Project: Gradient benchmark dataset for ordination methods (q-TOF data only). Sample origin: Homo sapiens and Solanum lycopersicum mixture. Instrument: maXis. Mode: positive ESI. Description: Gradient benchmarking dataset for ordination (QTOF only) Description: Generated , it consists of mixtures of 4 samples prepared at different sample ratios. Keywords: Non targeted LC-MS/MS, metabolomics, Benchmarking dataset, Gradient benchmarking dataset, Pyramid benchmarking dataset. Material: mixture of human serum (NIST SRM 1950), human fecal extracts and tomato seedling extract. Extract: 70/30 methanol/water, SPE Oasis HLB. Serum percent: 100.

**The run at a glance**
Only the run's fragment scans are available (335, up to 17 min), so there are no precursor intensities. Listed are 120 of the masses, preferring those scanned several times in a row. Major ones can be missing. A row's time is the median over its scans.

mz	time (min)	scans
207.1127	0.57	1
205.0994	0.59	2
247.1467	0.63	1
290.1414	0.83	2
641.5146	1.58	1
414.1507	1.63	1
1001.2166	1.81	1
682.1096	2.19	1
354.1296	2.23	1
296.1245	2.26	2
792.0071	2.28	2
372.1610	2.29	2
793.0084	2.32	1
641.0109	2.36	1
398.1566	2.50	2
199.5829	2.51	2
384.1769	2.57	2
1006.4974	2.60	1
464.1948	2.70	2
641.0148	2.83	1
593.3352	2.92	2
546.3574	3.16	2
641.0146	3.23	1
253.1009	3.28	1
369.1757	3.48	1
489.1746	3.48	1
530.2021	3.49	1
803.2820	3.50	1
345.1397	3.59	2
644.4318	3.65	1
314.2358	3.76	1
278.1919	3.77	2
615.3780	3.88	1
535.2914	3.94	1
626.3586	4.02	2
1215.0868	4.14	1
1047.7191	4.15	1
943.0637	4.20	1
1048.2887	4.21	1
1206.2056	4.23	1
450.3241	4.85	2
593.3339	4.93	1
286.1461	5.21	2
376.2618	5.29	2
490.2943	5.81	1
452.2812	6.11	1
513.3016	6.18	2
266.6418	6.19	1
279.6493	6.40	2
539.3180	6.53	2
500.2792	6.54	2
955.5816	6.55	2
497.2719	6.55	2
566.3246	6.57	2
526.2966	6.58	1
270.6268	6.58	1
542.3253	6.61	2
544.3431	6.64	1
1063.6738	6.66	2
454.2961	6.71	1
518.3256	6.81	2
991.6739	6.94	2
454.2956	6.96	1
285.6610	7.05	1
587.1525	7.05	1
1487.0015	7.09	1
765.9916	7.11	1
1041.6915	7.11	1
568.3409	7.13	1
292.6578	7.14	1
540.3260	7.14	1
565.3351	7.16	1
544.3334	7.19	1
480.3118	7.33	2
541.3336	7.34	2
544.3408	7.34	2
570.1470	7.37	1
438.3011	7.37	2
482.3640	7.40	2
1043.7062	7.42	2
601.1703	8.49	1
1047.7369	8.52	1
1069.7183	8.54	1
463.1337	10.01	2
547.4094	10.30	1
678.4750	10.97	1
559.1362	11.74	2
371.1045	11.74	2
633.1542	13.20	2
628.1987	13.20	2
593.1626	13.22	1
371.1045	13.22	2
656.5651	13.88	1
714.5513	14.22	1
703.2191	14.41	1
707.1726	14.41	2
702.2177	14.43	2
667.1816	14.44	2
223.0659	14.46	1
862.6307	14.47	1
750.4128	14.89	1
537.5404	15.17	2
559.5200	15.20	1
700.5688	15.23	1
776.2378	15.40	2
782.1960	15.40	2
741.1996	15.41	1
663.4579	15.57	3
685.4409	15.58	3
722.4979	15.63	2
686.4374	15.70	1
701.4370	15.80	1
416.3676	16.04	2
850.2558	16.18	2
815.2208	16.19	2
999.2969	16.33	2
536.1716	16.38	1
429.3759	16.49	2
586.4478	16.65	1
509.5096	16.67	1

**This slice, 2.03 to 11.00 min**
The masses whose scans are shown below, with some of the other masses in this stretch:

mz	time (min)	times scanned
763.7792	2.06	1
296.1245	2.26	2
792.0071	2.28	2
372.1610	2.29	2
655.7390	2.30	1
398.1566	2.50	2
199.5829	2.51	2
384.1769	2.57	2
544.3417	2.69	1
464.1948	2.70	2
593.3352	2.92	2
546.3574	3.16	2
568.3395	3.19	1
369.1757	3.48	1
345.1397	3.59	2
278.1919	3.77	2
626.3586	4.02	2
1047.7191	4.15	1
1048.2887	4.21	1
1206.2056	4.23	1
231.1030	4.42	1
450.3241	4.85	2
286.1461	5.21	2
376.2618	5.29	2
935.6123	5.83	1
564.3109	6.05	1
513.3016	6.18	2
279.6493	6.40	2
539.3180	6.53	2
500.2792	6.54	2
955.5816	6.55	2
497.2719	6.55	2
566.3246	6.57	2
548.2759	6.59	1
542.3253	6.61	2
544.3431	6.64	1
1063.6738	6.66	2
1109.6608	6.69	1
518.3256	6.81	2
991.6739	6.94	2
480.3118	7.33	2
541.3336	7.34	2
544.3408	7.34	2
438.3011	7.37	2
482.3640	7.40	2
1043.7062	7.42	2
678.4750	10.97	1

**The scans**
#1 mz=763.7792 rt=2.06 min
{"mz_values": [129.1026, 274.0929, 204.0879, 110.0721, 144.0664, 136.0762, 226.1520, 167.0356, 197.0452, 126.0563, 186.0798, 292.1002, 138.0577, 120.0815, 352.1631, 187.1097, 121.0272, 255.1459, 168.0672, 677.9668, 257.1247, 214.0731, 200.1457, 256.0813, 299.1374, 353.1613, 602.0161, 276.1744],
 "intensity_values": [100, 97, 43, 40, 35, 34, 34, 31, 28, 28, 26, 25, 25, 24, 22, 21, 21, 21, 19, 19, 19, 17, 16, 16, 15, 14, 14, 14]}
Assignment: Low-mass fragments fit 136.0762 C8H10NO+, 129.1026 C6H13N2O+, 120.0815 C8H10N+.

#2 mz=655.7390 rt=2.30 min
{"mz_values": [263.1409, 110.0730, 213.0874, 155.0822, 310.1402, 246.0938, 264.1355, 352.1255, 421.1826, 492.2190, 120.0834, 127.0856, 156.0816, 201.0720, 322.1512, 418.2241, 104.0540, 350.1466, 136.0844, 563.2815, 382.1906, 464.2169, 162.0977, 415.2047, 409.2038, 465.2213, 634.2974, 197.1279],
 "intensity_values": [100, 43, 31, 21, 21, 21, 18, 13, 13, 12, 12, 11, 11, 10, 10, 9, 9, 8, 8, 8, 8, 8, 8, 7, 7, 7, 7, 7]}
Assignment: Low-mass fragments fit 156.0816 C11H10N+, 155.0822 C7H11N2O2+.

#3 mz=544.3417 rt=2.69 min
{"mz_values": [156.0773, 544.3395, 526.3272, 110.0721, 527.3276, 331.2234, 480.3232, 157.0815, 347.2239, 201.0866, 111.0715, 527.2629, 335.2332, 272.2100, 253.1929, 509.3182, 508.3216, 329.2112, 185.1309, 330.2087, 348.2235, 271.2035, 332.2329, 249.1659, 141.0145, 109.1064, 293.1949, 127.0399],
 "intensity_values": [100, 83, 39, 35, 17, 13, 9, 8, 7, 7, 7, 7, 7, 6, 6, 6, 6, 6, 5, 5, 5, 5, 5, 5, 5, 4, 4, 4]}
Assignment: Ion C30H46N3O6+, likely [M+H]+ of C30H45N3O6; structure open. Class: Steroids and steroid derivatives.
Assigned peaks: 544.3395: C30H46N3O6+ (precursor) | 480.3232: C29H42N3O3+ (CH2O2 + H2O lost) | 335.2332: C19H31N2O3+ | 331.2234: C16H31N2O5+ | 329.2112: C21H29O3+ | 201.0866: C8H13N2O4+ | 156.0773: C6H10N3O2+ | 127.0399: C6H7O3+ | 110.0721: C5H8N3+
Chance of each structure for C30H45N3O6 [M+H]+: CC(CCC(=O)NC(Cc1cnc[nH]1)C(=O)O)C1CCC2C3C(O)C(=O)C4CC(O)CCC4(C)C3CCC12C (in silico) 11% | CC(CCC(=O)NC(Cc1cnc[nH]1)C(=O)O)C1CCC2C3C(=O)CC4CC(O)CCC4(C)C3CC(O)C12C (in silico) 3% | not listed 86%

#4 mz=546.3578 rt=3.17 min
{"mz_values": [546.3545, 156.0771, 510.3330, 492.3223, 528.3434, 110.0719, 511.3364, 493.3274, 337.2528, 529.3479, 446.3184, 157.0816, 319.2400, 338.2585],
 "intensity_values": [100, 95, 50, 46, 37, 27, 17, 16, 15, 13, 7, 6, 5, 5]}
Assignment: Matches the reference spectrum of His-CA. Formula C30H47N3O6, ion [M+H]+, structure n1c[nH]cc1CC(NC(=O)CCC(C)C1CCC2C3C(O)CC4CC(O)CCC4(C)C3CC(O)C12C)C(=O)O.
Assigned peaks: 546.3545: C30H48N3O6+ (precursor) | 528.3434: C30H46N3O5+ (H2O lost) | 510.3330: C30H44N3O4+ (2 H2O lost) | 492.3223: C30H42N3O3+ (3 H2O lost) | 446.3184: C29H40N3O+ | 337.2528: C24H33O+ | 156.0771: C6H10N3O2+ | 110.0719: C5H8N3+ histidine immonium

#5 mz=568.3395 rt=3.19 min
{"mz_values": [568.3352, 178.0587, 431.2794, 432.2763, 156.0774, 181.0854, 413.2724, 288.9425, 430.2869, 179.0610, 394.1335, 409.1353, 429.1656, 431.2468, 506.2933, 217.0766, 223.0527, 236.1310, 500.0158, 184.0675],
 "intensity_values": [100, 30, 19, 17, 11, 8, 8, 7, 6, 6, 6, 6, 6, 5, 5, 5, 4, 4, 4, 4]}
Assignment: Elutes with scan 4, and the two masses fit one molecule, C30H47N3O6, as [M+H]+ there and [M+Na]+ here. [M+Na]+ of C30H47N3O6; a weak lead is His-CA, CC(CCC(=O)NC(Cc1cnc[nH]1)C(=O)O)C1CCC2C3C(O)CC4CC(O)CCC4(C)C3CC(O)C12C or something close to it.
Assigned peaks: 568.3352: C30H47N3NaO6+ (precursor) | 432.2763: C25H38NO5+ | 431.2794: C26H39O5+ | 431.2468: C28H33NO3+• | 430.2869: C28H36N3O+ | 413.2724: C29H35NO+• | 236.1310: C16H16N2+• | 217.0766: C15H9N2+ | 178.0587: C6H9N3NaO2+ | 156.0774: C6H10N3O2+

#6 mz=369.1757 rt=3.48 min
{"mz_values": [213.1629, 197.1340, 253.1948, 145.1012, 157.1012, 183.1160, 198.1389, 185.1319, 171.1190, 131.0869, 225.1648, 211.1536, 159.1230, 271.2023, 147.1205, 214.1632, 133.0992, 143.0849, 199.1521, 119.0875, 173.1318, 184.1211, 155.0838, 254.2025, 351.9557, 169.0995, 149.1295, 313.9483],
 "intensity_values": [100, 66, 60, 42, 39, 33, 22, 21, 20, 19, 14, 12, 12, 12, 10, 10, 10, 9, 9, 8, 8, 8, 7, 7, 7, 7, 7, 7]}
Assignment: Low-mass fragments fit 157.1012 C12H13+, 145.1012 C11H13+.

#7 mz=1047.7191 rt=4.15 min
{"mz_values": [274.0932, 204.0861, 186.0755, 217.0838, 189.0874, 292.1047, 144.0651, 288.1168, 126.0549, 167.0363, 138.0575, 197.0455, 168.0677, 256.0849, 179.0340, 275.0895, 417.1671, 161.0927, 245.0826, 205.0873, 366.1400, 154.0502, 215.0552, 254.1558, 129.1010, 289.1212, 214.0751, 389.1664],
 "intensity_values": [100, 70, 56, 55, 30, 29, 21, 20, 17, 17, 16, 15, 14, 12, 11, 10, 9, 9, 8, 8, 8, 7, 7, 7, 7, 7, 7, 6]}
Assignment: Low-mass fragments fit 161.0927 C6H13N2O3+, 154.0502 C7H8NO3+, 126.0549 C6H8NO2+.

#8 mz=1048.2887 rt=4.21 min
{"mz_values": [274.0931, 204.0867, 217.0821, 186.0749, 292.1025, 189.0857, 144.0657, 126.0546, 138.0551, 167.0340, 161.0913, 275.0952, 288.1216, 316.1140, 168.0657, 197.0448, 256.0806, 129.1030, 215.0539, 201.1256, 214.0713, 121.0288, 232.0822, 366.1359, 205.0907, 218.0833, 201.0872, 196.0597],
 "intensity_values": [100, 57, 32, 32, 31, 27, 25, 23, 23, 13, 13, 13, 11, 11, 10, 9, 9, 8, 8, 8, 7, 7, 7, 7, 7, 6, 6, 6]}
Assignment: Low-mass fragments fit 168.0657 C8H10NO3+, 144.0657 C6H10NO3+, 138.0551 C7H8NO2+, 129.1030 C6H13N2O+.

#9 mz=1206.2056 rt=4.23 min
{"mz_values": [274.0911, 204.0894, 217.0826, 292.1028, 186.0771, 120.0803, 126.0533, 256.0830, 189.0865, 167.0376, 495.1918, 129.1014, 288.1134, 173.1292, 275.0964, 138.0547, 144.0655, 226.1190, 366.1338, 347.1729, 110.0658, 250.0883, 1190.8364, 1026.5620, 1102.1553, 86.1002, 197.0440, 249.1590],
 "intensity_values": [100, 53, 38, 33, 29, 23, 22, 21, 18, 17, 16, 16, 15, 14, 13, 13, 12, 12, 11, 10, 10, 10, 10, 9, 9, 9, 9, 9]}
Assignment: Low-mass fragments fit 173.1292 C8H17N2O2+, 144.0655 C6H10NO3+.

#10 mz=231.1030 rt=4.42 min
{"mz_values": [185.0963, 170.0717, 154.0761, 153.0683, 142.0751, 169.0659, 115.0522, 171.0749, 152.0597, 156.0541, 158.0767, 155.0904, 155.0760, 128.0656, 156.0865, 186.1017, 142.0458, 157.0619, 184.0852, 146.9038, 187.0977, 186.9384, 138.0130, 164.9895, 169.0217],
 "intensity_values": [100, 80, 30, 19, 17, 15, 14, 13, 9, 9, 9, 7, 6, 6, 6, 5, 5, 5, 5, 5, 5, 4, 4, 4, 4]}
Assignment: Tentative composition C14H15O3+. This spectrum alone may not be enough to confirm it.

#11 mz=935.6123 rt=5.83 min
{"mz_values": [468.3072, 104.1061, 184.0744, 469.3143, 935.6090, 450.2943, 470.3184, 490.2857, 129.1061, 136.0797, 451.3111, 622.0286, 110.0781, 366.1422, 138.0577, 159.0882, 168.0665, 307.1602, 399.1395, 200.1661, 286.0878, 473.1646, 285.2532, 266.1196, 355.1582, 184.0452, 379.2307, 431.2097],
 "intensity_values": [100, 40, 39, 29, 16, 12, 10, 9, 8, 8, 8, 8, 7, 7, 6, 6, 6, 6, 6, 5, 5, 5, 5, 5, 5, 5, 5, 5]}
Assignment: A weak lead: LPC 14:0, C22H46NO7P, [2M+H]+. Another ion of the same compound would help confirm this.
Assigned peaks: 935.6090: C44H93N2O14P2+ (precursor) | 469.3143: C21H45N2O9+ | 431.2097: C23H32N2O4P+ | 307.1602: C14H29O3P2+ | 286.0878: C19H12NO2+ | 184.0744: C5H15NO4P+ | 168.0665: C8H10NO3+

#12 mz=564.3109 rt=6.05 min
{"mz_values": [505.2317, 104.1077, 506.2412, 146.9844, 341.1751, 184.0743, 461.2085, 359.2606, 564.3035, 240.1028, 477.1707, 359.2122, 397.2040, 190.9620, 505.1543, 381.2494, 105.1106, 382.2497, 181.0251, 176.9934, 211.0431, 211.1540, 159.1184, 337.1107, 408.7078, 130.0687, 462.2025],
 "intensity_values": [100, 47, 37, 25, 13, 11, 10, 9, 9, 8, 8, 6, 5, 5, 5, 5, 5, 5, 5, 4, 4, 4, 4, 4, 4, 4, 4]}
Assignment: Composition C28H48NNaO7P+; not identified further. Class: Glycerophospholipids.
Assigned peaks: 564.3035: C28H48NNaO7P+ (precursor) | 506.2412: C25H40NaO7P+• | 462.2025: C22H34NNaO6P+ | 461.2085: C23H35NaO6P+ | 382.2497: C19H38NNaO3P+ | 341.1751: C17H28NO4P+• | 240.1028: C15H14NO2+ | 181.0251: C3H11NaO5P+ | 176.9934: C3H7NaO5P+ | 146.9844: C4H4O4P+ | 104.1077: C5H14NO+

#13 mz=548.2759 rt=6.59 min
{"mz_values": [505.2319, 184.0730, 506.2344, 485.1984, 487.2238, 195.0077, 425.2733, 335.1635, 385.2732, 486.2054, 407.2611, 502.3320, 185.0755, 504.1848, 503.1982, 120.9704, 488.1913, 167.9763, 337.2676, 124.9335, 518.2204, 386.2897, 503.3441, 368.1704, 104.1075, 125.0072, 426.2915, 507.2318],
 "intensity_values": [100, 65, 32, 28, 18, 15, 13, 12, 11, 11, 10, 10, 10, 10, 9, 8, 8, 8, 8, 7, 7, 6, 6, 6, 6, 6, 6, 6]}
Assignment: Tentative composition C27H44NNaO7P+.

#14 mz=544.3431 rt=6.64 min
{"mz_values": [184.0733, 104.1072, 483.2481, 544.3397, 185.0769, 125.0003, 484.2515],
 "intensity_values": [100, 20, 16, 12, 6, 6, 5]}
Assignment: Probably LPC 20:4, C28H50NO7P, as [M+H]+.
Assigned peaks: 544.3397: C28H51NO7P+ (precursor) | 184.0733: C5H15NO4P+ | 125.0003: C2H6O4P+ | 104.1072: C5H14NO+

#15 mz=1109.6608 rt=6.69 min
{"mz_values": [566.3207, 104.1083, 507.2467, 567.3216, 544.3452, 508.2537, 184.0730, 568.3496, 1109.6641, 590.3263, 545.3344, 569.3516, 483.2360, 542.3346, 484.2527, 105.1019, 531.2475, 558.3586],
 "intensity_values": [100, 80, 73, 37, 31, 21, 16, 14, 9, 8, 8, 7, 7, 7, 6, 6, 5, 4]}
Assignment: Appears at about the same time as scan 14, and the two masses fit one molecule, C28H50NO7P, as [M+H]+ there and [2M+Na]+ here. The ion is then C56H100N2NaO14P2+.

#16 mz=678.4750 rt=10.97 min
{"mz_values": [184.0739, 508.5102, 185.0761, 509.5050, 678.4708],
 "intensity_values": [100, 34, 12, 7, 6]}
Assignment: Tentative composition C35H69NO9P+.
Assigned peaks: 678.4708: C35H69NO9P+ (precursor) | 508.5102: C33H66NO2+ | 184.0739: C5H15NO4P+

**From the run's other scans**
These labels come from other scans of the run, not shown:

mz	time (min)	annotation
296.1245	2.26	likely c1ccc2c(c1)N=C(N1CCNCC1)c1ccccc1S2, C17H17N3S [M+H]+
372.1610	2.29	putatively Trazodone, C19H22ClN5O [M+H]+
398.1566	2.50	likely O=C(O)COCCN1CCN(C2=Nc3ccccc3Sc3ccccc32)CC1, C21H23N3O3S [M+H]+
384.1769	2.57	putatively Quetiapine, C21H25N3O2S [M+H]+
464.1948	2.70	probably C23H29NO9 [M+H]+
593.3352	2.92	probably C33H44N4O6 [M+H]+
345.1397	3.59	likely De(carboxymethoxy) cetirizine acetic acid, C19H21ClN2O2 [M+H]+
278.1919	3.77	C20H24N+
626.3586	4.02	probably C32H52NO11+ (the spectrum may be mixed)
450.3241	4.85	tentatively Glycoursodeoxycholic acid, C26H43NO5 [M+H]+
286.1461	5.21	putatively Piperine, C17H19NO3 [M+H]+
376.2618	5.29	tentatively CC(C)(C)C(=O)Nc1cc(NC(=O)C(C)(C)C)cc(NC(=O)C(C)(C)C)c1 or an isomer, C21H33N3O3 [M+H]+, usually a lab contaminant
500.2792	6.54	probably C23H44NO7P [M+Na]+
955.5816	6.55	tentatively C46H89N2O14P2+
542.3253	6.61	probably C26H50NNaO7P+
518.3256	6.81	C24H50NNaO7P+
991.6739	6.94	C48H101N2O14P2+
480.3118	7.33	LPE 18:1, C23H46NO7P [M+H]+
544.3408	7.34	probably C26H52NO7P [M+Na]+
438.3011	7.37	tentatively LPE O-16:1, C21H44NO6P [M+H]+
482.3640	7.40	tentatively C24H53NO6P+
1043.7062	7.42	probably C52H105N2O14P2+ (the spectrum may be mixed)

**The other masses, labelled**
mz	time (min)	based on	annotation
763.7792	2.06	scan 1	unassigned
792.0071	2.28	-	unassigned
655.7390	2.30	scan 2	unassigned
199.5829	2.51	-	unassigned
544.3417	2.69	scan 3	probably C30H45N3O6 [M+H]+
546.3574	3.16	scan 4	putatively His-CA, C30H47N3O6 [M+H]+
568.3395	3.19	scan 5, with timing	probably [M+Na]+ of the molecule that gives 546.3574 (putatively His-CA)
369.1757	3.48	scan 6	unassigned
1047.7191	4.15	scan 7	unassigned
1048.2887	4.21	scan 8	unassigned
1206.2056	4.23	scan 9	unassigned
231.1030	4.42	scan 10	tentatively C14H15O3+
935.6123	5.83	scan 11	tentatively LPC 14:0, C22H46NO7P [2M+H]+
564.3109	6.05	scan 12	C28H48NNaO7P+
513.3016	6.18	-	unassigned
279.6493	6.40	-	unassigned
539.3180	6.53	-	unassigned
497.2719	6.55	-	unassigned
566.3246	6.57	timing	probably [M+Na]+ of the molecule that gives 544.3431 (likely LPC 20:4)
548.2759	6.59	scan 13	tentatively C27H44NNaO7P+
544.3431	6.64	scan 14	likely LPC 20:4, C28H50NO7P [M+H]+
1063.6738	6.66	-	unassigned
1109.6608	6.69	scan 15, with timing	probably [2M+Na]+ of the molecule that gives 544.3431 (likely LPC 20:4)
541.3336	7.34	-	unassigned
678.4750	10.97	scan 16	tentatively C35H69NO9P+

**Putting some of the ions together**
- At 3.16 min, 2 masses probably come from one molecule, putatively His-CA (C30H47N3O6): 546.3574 [M+H]+ and 568.3395 [M+Na]+.
- At 6.64 min, 3 masses probably come from one molecule, likely LPC 20:4 (C28H50NO7P): 544.3431 [M+H]+, 566.3246 [M+Na]+ and 1109.6608 [2M+Na]+.